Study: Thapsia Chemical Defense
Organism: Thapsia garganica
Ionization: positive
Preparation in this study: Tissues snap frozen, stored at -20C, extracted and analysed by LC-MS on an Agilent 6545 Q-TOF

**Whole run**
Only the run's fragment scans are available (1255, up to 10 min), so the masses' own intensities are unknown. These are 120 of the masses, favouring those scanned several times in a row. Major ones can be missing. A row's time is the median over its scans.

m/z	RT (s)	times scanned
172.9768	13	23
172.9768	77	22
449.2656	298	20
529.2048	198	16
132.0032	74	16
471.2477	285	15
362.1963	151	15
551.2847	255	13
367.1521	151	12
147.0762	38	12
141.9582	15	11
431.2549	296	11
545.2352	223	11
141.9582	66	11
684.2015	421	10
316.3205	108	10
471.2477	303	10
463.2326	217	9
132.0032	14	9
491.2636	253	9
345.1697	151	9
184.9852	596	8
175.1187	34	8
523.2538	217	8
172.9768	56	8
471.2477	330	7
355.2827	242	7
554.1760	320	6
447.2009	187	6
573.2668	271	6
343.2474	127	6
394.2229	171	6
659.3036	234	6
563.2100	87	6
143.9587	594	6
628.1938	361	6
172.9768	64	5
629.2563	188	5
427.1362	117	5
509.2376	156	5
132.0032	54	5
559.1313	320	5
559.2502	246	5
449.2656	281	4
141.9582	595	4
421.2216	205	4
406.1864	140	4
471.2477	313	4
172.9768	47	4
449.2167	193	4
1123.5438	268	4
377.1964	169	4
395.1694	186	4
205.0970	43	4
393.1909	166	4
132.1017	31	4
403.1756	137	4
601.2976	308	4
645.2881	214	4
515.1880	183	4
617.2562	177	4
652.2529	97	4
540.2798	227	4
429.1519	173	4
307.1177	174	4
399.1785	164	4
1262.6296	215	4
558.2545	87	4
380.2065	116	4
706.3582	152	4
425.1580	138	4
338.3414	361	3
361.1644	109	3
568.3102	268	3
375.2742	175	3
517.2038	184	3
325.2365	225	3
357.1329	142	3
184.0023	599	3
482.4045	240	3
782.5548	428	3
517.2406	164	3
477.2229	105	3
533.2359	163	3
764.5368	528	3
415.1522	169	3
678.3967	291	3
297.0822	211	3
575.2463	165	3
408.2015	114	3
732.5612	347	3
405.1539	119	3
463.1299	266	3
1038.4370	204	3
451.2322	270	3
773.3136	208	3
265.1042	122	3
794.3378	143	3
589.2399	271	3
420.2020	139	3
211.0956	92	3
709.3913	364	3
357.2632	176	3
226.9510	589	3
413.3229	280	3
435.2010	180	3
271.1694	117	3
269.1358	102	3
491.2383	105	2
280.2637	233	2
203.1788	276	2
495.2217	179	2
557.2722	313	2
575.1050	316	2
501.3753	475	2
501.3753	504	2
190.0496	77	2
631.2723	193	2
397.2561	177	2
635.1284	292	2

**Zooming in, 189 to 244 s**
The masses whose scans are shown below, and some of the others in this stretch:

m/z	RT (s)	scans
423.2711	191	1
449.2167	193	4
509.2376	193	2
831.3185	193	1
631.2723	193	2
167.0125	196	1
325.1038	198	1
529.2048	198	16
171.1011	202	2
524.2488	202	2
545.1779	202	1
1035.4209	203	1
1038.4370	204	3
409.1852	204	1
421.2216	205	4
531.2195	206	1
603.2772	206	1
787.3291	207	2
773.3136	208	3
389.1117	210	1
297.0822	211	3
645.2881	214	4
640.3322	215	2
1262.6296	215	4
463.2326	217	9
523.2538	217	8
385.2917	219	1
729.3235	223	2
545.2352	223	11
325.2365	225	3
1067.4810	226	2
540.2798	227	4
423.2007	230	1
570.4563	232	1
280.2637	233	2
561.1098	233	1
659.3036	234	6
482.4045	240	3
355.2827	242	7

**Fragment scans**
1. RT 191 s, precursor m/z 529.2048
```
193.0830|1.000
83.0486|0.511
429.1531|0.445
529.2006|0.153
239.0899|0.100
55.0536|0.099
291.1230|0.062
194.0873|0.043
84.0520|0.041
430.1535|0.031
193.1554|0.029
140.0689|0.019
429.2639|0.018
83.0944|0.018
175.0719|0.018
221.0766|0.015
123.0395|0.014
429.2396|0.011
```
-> [M+Na]+ of C26H34O10, probably Neohelmanthicin A, CC=C(C)C(=O)OC(c1cc(OC)c2c(c1)OCO2)C(C)OC(=O)C(C)(O)C(C)OC(=O)C(C)=CC. Class: Benzodioxoles.
Annotated peaks:
55.0536 C4H7+ from *C(C)=CC
83.0486 C5H7O+ from *C(=O)C(C)=CC
193.0830 C9H14NaO3+
291.1230 C16H19O5+ from *C(C)C(OC(=O)C(C)=CC)c1cc(OC)c2c(c1)OCO2
529.2006 C26H34NaO10+ precursor
Ranked candidates for C26H34O10 [M+Na]+:
73% Neohelmanthicin A, CC=C(C)C(=O)OC(c1cc(OC)c2c(c1)OCO2)C(C)OC(=O)C(C)(O)C(C)OC(=O)C(C)=CC
3% CC=C(C)C(=O)OC(c1cc(OC)c2c(c1)OCO2)C(C)OC(=O)C(C)(OC(=O)C(C)=CC)C(C)O
24% none of these

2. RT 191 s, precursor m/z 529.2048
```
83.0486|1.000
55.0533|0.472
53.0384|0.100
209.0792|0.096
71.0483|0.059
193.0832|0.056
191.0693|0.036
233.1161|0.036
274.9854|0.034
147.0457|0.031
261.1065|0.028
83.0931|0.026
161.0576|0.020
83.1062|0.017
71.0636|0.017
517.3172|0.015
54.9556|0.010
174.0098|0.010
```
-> Tentatively Neohelmanthicin A, CC=C(C)C(=O)OC(c1cc(OC)c2c(c1)OCO2)C(C)OC(=O)C(C)(O)C(C)OC(=O)C(C)=CC (C26H34O10, [M+Na]+).
Annotated peaks:
53.0384 C4H5+
55.0533 C4H7+
71.0483 C4H7O+
83.0486 C5H7O+
193.0832 C9H14NaO3+
Ranked candidates for C26H34O10 [M+Na]+:
58% Neohelmanthicin A, CC=C(C)C(=O)OC(c1cc(OC)c2c(c1)OCO2)C(C)OC(=O)C(C)(O)C(C)OC(=O)C(C)=CC
42% none of these

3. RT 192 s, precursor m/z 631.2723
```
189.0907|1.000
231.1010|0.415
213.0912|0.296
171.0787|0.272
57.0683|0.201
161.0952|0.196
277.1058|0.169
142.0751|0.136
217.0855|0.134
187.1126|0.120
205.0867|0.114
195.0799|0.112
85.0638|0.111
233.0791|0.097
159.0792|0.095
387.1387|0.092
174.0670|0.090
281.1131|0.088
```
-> Ion formula probably C31H44NaO12+. A better scan would help confirm this.
Annotated peaks:
85.0638 C5H9O+
159.0792 C11H11O+
161.0952 C11H13O+
189.0907 C12H13O2+
195.0799 C14H11O+
205.0867 C12H13O3+
213.0912 C14H13O2+
217.0855 C13H13O3+
231.1010 C14H15O3+
281.1131 C16H18NaO3+
387.1387 C19H24NaO7+

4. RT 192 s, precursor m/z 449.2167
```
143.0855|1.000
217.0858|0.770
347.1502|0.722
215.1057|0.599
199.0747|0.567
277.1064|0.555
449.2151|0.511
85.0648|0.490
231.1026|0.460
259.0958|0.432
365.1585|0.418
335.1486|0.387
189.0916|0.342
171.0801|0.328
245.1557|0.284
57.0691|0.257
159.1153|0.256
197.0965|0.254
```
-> Likely calcium adduct ion: CaC18H37N2O8+.

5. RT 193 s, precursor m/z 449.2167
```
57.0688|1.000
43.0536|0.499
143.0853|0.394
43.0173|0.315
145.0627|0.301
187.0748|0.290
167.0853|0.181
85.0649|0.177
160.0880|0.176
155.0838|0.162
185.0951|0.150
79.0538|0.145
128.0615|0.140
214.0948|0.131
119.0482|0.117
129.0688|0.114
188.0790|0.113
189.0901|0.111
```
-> Ion formula probably C24H33O8+.
Annotated peaks:
43.0173 C2H3O+
43.0536 C3H7+
57.0688 C4H9+
79.0538 C6H7+
85.0649 C5H9O+
119.0482 C8H7O+
128.0615 C10H8+•
129.0688 C10H9+
143.0853 C11H11+
155.0838 C12H11+
160.0880 C11H12O+•
167.0853 C13H11+
185.0951 C13H13O+
187.0748 C12H11O2+
189.0901 C12H13O2+

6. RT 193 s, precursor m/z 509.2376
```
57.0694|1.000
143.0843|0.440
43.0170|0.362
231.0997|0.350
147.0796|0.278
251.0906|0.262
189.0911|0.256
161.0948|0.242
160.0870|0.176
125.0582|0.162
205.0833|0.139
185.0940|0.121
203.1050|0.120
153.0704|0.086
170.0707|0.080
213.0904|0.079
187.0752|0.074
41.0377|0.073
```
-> Ion C26H37O10+, likely [M+H]+ of C26H36O10; structure open.
Annotated peaks:
41.0377 C3H5+
43.0170 C2H3O+
57.0694 C4H9+
125.0582 C7H9O2+
143.0843 C11H11+
147.0796 C10H11O+
153.0704 C12H9+
160.0870 C11H12O+•
161.0948 C11H13O+
187.0752 C12H11O2+
189.0911 C12H13O2+
203.1050 C13H15O2+
213.0904 C14H13O2+
231.0997 C14H15O3+
251.0906 C13H15O5+

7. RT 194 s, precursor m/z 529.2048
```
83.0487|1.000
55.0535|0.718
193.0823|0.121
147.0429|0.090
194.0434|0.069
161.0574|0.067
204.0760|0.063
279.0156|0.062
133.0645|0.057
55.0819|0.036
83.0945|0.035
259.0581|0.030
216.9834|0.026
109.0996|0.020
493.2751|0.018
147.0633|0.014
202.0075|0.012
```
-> Tentatively Neohelmanthicin A, CC=C(C)C(=O)OC(c1cc(OC)c2c(c1)OCO2)C(C)OC(=O)C(C)(O)C(C)OC(=O)C(C)=CC (C26H34O10, [M+Na]+).
Annotated peaks:
55.0535 C4H7+
83.0487 C5H7O+
133.0645 C9H9O+
147.0429 C9H7O2+
161.0574 C8H10NaO2+
193.0823 C9H14NaO3+
Ranked candidates for C26H34O10 [M+Na]+:
58% Neohelmanthicin A, CC=C(C)C(=O)OC(c1cc(OC)c2c(c1)OCO2)C(C)OC(=O)C(C)(O)C(C)OC(=O)C(C)=CC
42% none of these

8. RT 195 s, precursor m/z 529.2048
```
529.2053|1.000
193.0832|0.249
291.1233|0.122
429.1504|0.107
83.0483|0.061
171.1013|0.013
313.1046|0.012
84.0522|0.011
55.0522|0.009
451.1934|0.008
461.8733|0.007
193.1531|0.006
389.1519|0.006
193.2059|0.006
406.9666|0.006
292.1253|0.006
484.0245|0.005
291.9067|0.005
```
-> [M+Na]+ of C26H34O10, probably Neohelmanthicin A, CC=C(C)C(=O)OC(c1cc(OC)c2c(c1)OCO2)C(C)OC(=O)C(C)(O)C(C)OC(=O)C(C)=CC. Class: Benzodioxoles.
Annotated peaks:
83.0483 C5H7O+ from *C(=O)C(C)=CC
171.1013 C9H15O3+ from *C(C)(O)C(C)OC(=O)C(C)=CC
193.0832 C9H14NaO3+
291.1233 C16H19O5+ from *C(C)C(OC(=O)C(C)=CC)c1cc(OC)c2c(c1)OCO2
529.2053 C26H34NaO10+ precursor
Ranked candidates for C26H34O10 [M+Na]+:
71% Neohelmanthicin A, CC=C(C)C(=O)OC(c1cc(OC)c2c(c1)OCO2)C(C)OC(=O)C(C)(O)C(C)OC(=O)C(C)=CC
3% CC=C(C)C(=O)OC(c1cc(OC)c2c(c1)OCO2)C(C)OC(=O)C(C)(OC(=O)C(C)=CC)C(C)O
26% none of these

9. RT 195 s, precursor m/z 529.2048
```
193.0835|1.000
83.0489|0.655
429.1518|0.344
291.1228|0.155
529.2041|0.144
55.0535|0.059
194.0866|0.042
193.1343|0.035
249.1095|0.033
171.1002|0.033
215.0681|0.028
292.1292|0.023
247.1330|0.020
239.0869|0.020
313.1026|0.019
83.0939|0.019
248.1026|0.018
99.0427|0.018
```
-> [M+Na]+ of C26H34O10, probably Neohelmanthicin A, CC=C(C)C(=O)OC(c1cc(OC)c2c(c1)OCO2)C(C)OC(=O)C(C)(O)C(C)OC(=O)C(C)=CC. Class: Benzodioxoles.
Annotated peaks:
55.0535 C4H7+ from *C(C)=CC
83.0489 C5H7O+ from *C(=O)C(C)=CC
193.0835 C9H14NaO3+
291.1228 C16H19O5+ from *C(C)C(OC(=O)C(C)=CC)c1cc(OC)c2c(c1)OCO2
529.2041 C26H34NaO10+ precursor
Ranked candidates for C26H34O10 [M+Na]+:
72% Neohelmanthicin A, CC=C(C)C(=O)OC(c1cc(OC)c2c(c1)OCO2)C(C)OC(=O)C(C)(O)C(C)OC(=O)C(C)=CC
3% CC=C(C)C(=O)OC(c1cc(OC)c2c(c1)OCO2)C(C)OC(=O)C(C)(OC(=O)C(C)=CC)C(C)O
25% none of these

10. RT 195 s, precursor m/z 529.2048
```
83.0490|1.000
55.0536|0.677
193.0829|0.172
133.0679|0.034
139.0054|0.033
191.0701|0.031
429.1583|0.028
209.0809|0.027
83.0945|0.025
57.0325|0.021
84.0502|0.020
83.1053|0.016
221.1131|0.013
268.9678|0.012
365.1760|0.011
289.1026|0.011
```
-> Tentatively Neohelmanthicin A, CC=C(C)C(=O)OC(c1cc(OC)c2c(c1)OCO2)C(C)OC(=O)C(C)(O)C(C)OC(=O)C(C)=CC (C26H34O10, [M+Na]+).
Annotated peaks:
55.0536 C4H7+
83.0490 C5H7O+
193.0829 C9H14NaO3+
Ranked candidates for C26H34O10 [M+Na]+:
60% Neohelmanthicin A, CC=C(C)C(=O)OC(c1cc(OC)c2c(c1)OCO2)C(C)OC(=O)C(C)(O)C(C)OC(=O)C(C)=CC
40% none of these

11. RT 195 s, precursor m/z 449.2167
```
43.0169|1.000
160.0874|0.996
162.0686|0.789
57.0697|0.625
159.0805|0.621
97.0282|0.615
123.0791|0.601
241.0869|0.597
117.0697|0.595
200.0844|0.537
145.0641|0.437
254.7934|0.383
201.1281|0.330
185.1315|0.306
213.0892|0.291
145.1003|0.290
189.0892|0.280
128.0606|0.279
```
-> Ion formula probably C24H33O8+.
Annotated peaks:
43.0169 C2H3O+
57.0697 C4H9+
97.0282 C5H5O2+
117.0697 C9H9+
123.0791 C8H11O+
128.0606 C10H8+•
145.0641 C10H9O+
145.1003 C11H13+
159.0805 C11H11O+
160.0874 C11H12O+•
185.1315 C14H17+
189.0892 C12H13O2+
201.1281 C14H17O+
213.0892 C14H13O2+
241.0869 C15H13O3+
Ranked candidates for C24H32O8 [M+H]+:
10% 17beta-estradiol 17-O-(beta-glucuronate), CC12CCC3c4ccc(O)cc4CCC3C1CCC2OC1OC(C(=O)O)C(O)C(O)C1O
90% none of these

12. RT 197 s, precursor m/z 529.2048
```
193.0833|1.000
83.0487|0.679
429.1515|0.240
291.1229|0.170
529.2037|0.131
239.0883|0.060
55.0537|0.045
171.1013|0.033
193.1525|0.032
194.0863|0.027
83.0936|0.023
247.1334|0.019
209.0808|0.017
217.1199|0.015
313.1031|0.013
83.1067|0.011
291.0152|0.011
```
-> [M+Na]+ of C26H34O10, probably Neohelmanthicin A, CC=C(C)C(=O)OC(c1cc(OC)c2c(c1)OCO2)C(C)OC(=O)C(C)(O)C(C)OC(=O)C(C)=CC. Class: Benzodioxoles.
Annotated peaks:
55.0537 C4H7+ from *C(C)=CC
83.0487 C5H7O+ from *C(=O)C(C)=CC
193.0833 C9H14NaO3+
239.0883 C10H16NaO5+
291.1229 C16H19O5+ from *C(C)C(OC(=O)C(C)=CC)c1cc(OC)c2c(c1)OCO2
529.2037 C26H34NaO10+ precursor
Ranked candidates for C26H34O10 [M+Na]+:
73% Neohelmanthicin A, CC=C(C)C(=O)OC(c1cc(OC)c2c(c1)OCO2)C(C)OC(=O)C(C)(O)C(C)OC(=O)C(C)=CC
3% CC=C(C)C(=O)OC(c1cc(OC)c2c(c1)OCO2)C(C)OC(=O)C(C)(OC(=O)C(C)=CC)C(C)O
24% none of these

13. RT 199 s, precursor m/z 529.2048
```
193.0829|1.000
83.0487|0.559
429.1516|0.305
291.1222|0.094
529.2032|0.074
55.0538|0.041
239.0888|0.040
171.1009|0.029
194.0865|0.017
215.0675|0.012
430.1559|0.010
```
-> [M+Na]+ of C26H34O10, probably Neohelmanthicin A, CC=C(C)C(=O)OC(c1cc(OC)c2c(c1)OCO2)C(C)OC(=O)C(C)(O)C(C)OC(=O)C(C)=CC.
Annotated peaks:
55.0538 C4H7+ from *C(C)=CC
83.0487 C5H7O+ from *C(=O)C(C)=CC
193.0829 C9H14NaO3+
291.1222 C16H19O5+ from *C(C)C(OC(=O)C(C)=CC)c1cc(OC)c2c(c1)OCO2
529.2032 C26H34NaO10+ precursor
Ranked candidates for C26H34O10 [M+Na]+:
73% Neohelmanthicin A, CC=C(C)C(=O)OC(c1cc(OC)c2c(c1)OCO2)C(C)OC(=O)C(C)(O)C(C)OC(=O)C(C)=CC
3% CC=C(C)C(=O)OC(c1cc(OC)c2c(c1)OCO2)C(C)OC(=O)C(C)(OC(=O)C(C)=CC)C(C)O
24% none of these

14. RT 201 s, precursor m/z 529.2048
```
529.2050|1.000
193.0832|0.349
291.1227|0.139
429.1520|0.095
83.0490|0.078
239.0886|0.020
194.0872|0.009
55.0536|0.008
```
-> [M+Na]+ of C26H34O10, probably Neohelmanthicin A, CC=C(C)C(=O)OC(c1cc(OC)c2c(c1)OCO2)C(C)OC(=O)C(C)(O)C(C)OC(=O)C(C)=CC. Class: Benzodioxoles.
Annotated peaks:
83.0490 C5H7O+ from *C(=O)C(C)=CC
193.0832 C9H14NaO3+
239.0886 C10H16NaO5+
291.1227 C16H19O5+ from *C(C)C(OC(=O)C(C)=CC)c1cc(OC)c2c(c1)OCO2
529.2050 C26H34NaO10+ precursor
Ranked candidates for C26H34O10 [M+Na]+:
73% Neohelmanthicin A, CC=C(C)C(=O)OC(c1cc(OC)c2c(c1)OCO2)C(C)OC(=O)C(C)(O)C(C)OC(=O)C(C)=CC
3% CC=C(C)C(=O)OC(c1cc(OC)c2c(c1)OCO2)C(C)OC(=O)C(C)(OC(=O)C(C)=CC)C(C)O
24% none of these

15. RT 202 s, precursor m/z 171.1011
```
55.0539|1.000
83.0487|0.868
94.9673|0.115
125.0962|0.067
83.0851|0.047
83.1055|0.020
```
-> Ion formula C9H15O3+; adduct and structure open. May be an in-source fragment.
Annotated peaks:
55.0539 C4H7+ (loss of C5H8O3)
83.0487 C5H7O+ (loss of C4H8O2)
83.0851 C6H11+ (loss of C3H4O3)
125.0962 C8H13O+ (loss of CH2O2)

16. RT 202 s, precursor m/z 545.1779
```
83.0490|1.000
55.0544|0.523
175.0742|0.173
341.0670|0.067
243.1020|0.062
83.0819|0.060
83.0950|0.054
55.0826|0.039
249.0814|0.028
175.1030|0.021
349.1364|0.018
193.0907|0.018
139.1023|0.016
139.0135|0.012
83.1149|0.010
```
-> Comes out with scan 1, and the two masses fit one molecule, C26H34O10, as [M+Na]+ there and [M+K]+ here. That would make the ion C26H34KO10+.
Annotated peaks:
55.0544 C4H7+
83.0490 C5H7O+
175.0742 C11H11O2+
243.1020 C15H15O3+

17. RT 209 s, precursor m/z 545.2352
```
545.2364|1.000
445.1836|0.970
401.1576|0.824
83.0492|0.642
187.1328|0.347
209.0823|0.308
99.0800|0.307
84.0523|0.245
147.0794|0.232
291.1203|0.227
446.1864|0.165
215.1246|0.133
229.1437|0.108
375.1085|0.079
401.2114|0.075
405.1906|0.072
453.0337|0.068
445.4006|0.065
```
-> Ion C27H38NaO10+, likely [M+Na]+ of C27H38O10; structure open.
Annotated peaks:
83.0492 C5H7O+
99.0800 C6H11O+
147.0794 C10H11O+
187.1328 C10H19O3+
215.1246 C9H20NaO4+
229.1437 C12H21O4+
375.1085 C19H19O8+
405.1906 C22H29O7+ (loss of C5H9NaO3)
545.2364 C27H38NaO10+ precursor
Ranked candidates for C27H38O10 [M+Na]+:
44% Neohelmanthicin C, CC=C(C)C(=O)OC(c1cc(OC)c2c(c1)OCO2)C(C)OC(=O)C(C)(O)C(C)OC(=O)CCCCC
3% CC=C(C)C(=O)OC1C(O)C(OC(=O)C=C(C)CC)C(O)C(OC(=O)C(C)=CC)C1OC(=O)C(C)=CC
53% none of these

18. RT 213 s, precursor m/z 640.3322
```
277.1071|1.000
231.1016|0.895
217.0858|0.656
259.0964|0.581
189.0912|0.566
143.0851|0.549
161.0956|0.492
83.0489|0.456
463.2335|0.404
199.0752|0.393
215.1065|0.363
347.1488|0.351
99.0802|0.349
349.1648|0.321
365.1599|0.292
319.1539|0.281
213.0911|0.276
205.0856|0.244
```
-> Ion C32H50NO12+, likely [M+NH4]+ of C32H46O12; structure open. Class: Carboxylic acids and derivatives.
Annotated peaks:
83.0489 C5H7O+
99.0802 C6H11O+
143.0851 C11H11+
161.0956 C11H13O+
189.0912 C12H13O2+
199.0752 C13H11O2+
205.0856 C12H13O3+
213.0911 C14H13O2+
215.1065 C14H15O2+
217.0858 C13H13O3+
231.1016 C14H15O3+
259.0964 C15H15O4+
277.1071 C15H17O5+
319.1539 C18H23O5+
347.1488 C19H23O6+
349.1648 C19H25O6+
365.1599 C19H25O7+
463.2335 C25H35O8+ (loss of C7H15NO4)
Ranked candidates for C32H46O12 [M+NH4]+:
43% thapsigargicin, CC=C(C)C(=O)OC1C(C)=C2C(C1OC(=O)CCCCC)C(C)(OC(C)=O)CC(OC(=O)CCC)C1(O)C2OC(=O)C1(C)O
7% CC=C(C)C(=O)OC1C(C)=C2C(C1OC(=O)CCCC)C(C)(OC(C)=O)CC(OC(=O)C(C)CC)C1(O)C2OC(=O)C1(C)O
50% none of these

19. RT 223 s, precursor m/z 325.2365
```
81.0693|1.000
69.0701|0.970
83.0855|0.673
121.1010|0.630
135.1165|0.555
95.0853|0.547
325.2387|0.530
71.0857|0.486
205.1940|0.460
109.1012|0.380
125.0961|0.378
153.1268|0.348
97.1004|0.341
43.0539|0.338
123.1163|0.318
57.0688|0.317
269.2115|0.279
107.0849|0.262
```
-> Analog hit: MG 16:1 | [M+H-H2O]+ | delta +13.9793 | +O -H2. 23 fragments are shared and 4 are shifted. Ion formula C19H33O4+. Treat the relationship as a lead only.
Annotated peaks:
57.0688 C4H9+
69.0701 C5H9+
71.0857 C5H11+
81.0693 C6H9+
83.0855 C6H11+
95.0853 C7H11+
97.1004 C7H13+
107.0849 C8H11+
109.1012 C8H13+
121.1010 C9H13+
123.1163 C9H15+
125.0961 C8H13O+
135.1165 C10H15+ (loss of C9H18O4)
153.1268 C10H17O+ (loss of C9H16O3)
325.2387 C19H33O4+ precursor

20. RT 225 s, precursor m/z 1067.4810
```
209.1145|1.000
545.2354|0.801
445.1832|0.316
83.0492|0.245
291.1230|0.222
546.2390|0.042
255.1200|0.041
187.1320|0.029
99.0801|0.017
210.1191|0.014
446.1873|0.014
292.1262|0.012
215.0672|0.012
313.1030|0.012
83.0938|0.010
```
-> This mass peaks at the same time as that of scan 17, and the two masses fit one molecule, C27H38O10, as [M+Na]+ there and [2M+Na]+ here. So this ion is probably C54H76NaO20+.
Annotated peaks:
83.0492 C5H7O+
209.1145 C10H18NaO3+
291.1230 C16H19O5+

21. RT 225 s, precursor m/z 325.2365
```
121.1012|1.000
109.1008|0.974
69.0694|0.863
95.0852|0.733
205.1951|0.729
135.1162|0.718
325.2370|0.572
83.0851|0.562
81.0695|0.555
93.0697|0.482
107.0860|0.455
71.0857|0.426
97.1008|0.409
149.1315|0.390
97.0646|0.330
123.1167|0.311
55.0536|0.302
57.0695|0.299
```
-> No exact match. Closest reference: MG 16:1 ([M+H-H2O]+ 311.2581), shifted by +13.9793 (+O -H2). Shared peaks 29, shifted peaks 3. That gives C19H33O4+. Suggests CH2 oxidized to a carbonyl. The link is tentative.
Annotated peaks:
55.0536 C4H7+
57.0695 C4H9+
69.0694 C5H9+
71.0857 C5H11+
81.0695 C6H9+
83.0851 C6H11+
93.0697 C7H9+
95.0852 C7H11+
97.0646 C6H9O+
97.1008 C7H13+
107.0860 C8H11+
109.1008 C8H13+
121.1012 C9H13+
123.1167 C9H15+
135.1162 C10H15+ (loss of C9H18O4)
149.1315 C11H17+ (loss of C8H16O4)
325.2370 C19H33O4+ precursor

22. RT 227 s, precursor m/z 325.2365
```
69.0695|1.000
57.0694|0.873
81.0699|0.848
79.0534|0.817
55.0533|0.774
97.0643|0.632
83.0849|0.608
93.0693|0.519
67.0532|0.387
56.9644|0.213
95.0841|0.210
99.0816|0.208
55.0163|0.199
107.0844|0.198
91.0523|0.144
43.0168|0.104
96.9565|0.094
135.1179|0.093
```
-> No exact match. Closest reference: 10-Gingerol, CCCCCCCCCC(O)CC(=O)CCc1ccc(O)c(OC)c1 ([M+H]+ 351.2530), shifted by -26.0157 (-C2H2). (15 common, 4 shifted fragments) Likely C19H32O4, observed as [M+H]+. The link is tentative.
Annotated peaks:
43.0168 C2H3O+
55.0533 C4H7+
57.0694 C4H9+
67.0532 C5H7+
69.0695 C5H9+
79.0534 C6H7+
81.0699 C6H9+
83.0849 C6H11+
93.0693 C7H9+
95.0841 C7H11+
97.0643 C6H9O+
107.0844 C8H11+

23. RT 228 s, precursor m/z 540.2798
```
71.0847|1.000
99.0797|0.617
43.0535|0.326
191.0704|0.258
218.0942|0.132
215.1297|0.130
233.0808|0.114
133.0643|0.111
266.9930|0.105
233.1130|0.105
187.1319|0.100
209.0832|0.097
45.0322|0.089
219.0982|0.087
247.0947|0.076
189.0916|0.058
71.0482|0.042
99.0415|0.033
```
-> This mass peaks at the same time as that of scan 17, and together they fit one molecule, C27H38O10, as [M+Na]+ there and [M+NH4]+ here. The ion is then C27H42NO10+.
Annotated peaks:
43.0535 C3H7+
45.0322 C2H5O+
71.0482 C4H7O+
71.0847 C5H11+
99.0797 C6H11O+
133.0643 C9H9O+
187.1319 C10H19O3+
189.0916 C12H13O2+
191.0704 C11H11O3+
215.1297 C14H17NO+•
218.0942 C16H12N+
233.0808 C13H13O4+
247.0947 C14H15O4+
Ranked candidates for C27H38O10 [M+NH4]+:
33% Neohelmanthicin C, CC=C(C)C(=O)OC(c1cc(OC)c2c(c1)OCO2)C(C)OC(=O)C(C)(O)C(C)OC(=O)CCCCC
67% none of these

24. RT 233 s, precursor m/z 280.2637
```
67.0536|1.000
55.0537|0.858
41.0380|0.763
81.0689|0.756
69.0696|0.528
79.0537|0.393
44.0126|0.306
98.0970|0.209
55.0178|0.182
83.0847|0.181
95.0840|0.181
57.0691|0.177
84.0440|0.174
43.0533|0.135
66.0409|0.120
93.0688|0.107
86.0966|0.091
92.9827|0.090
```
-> Ion formula C18H34NO+; adduct and structure open.
Annotated peaks:
41.0380 C3H5+
43.0533 C3H7+
44.0126 CH2NO+
55.0178 C3H3O+
55.0537 C4H7+
57.0691 C4H9+
67.0536 C5H7+
69.0696 C5H9+
79.0537 C6H7+
81.0689 C6H9+ (loss of C12H25NO)
83.0847 C6H11+ (loss of C12H23NO)
84.0440 C4H6NO+ (loss of C14H28)
86.0966 C5H12N+ (loss of C13H22O)
93.0688 C7H9+ (loss of C11H25NO)
95.0840 C7H11+ (loss of C11H23NO)
98.0970 C6H12N+ (loss of C12H22O)

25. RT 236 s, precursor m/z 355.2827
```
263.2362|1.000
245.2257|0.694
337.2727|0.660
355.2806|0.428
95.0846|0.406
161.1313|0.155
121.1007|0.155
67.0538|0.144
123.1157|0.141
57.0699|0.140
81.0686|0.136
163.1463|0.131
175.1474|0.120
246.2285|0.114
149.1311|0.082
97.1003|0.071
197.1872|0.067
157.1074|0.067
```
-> Level 3: C21H38O4 | [M+H]+ | MG 18:2 or isomer. Class: monoacylglycerol.
Annotated peaks:
81.0686 C6H9+
95.0846 C7H11+
97.1003 C7H13+
121.1007 C9H13+
123.1157 C9H15+
149.1311 C11H17+
161.1313 C12H17+
175.1474 C13H19+
245.2257 C18H29+
263.2362 C18H31O+ (loss of C3H8O3)
337.2727 C21H37O3+ (loss of H2O)
355.2806 C21H39O4+ precursor

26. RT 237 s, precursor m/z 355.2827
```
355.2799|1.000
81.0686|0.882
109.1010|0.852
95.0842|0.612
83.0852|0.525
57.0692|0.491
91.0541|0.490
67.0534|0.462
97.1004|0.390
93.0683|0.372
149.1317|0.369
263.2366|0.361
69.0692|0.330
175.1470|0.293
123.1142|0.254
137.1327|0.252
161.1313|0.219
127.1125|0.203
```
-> C21H38O4, [M+H]+: MG 18:2 or an isomer (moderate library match).
Annotated peaks:
81.0686 C6H9+
83.0852 C6H11+
91.0541 C7H7+
95.0842 C7H11+
97.1004 C7H13+
109.1010 C8H13+
137.1327 C10H17+
149.1317 C11H17+
161.1313 C12H17+
175.1470 C13H19+
263.2366 C18H31O+ (loss of C3H8O3)
355.2799 C21H39O4+ precursor

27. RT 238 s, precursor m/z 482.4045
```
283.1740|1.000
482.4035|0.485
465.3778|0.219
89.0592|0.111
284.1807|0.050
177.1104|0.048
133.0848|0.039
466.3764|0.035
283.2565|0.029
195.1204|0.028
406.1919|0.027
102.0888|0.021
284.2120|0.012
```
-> Ion C25H56NO7+, likely [M+NH4]+ of C25H52O7; structure open. Class: Organooxygen compounds.
Annotated peaks:
283.1740 C12H27O7+ (loss of C13H29N)
465.3778 C25H53O7+ (loss of NH3)
482.4035 C25H56NO7+ precursor

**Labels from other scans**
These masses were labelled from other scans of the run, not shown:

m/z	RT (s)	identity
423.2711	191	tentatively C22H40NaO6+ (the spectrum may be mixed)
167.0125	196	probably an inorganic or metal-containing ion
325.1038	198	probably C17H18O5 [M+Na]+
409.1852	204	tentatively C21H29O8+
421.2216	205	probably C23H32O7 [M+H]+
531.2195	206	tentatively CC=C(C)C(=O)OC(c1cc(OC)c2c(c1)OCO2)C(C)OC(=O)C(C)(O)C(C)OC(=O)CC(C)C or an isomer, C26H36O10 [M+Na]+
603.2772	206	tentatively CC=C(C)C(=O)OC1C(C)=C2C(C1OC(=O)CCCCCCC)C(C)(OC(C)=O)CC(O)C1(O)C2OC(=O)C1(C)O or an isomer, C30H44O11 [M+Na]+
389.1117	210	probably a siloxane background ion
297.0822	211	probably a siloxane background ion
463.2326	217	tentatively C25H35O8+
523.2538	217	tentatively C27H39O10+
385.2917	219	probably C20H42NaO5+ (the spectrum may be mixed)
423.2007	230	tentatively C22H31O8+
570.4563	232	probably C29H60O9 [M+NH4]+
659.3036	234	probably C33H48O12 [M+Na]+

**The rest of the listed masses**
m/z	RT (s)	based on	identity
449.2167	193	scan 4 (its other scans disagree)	probably a calcium adduct ion
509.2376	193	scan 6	probably C26H36O10 [M+H]+
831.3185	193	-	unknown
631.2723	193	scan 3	tentatively C31H44NaO12+
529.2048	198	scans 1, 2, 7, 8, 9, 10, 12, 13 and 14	likely Neohelmanthicin A, C26H34O10 [M+Na]+
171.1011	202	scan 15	C9H15O3+
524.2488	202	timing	probably [M+NH4]+ of the molecule that gives 529.2048 (likely Neohelmanthicin A)
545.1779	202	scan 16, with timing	probably [M+K]+ of the molecule that gives 529.2048 (likely Neohelmanthicin A)
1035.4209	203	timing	probably [2M+Na]+ of the molecule that gives 529.2048 (likely Neohelmanthicin A)
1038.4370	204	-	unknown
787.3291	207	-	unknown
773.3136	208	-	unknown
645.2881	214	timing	probably [M+Na]+ of the molecule that gives 640.3322 (C32H46O12)
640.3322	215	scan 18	probably C32H46O12 [M+NH4]+
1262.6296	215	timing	probably [2M+NH4]+ of the molecule that gives 640.3322 (C32H46O12)
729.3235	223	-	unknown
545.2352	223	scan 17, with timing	probably [M+Na]+ of the molecule that gives 540.2798 (C27H38O10)
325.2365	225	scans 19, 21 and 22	probably C19H32O4 [M+H]+
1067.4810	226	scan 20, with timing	probably [2M+Na]+ of the molecule that gives 540.2798 (C27H38O10)
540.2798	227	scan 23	probably C27H38O10 [M+NH4]+
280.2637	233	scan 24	C18H34NO+
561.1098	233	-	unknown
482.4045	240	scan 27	probably C25H52O7 [M+NH4]+
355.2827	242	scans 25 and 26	tentatively MG 18:2 or an isomer, C21H38O4 [M+H]+

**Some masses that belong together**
- At 198 s, 4 masses probably come from one molecule, likely Neohelmanthicin A (C26H34O10): 529.2048 [M+Na]+, 524.2488 [M+NH4]+, 545.1779 [M+K]+ and 1035.4209 [2M+Na]+.
- At 215 s, 3 masses probably come from one molecule, C32H46O12: 640.3322 [M+NH4]+, 645.2881 [M+Na]+ and 1262.6296 [2M+NH4]+.
- At 227 s, 3 masses probably come from one molecule, C27H38O10: 540.2798 [M+NH4]+, 545.2352 [M+Na]+ and 1067.4810 [2M+Na]+.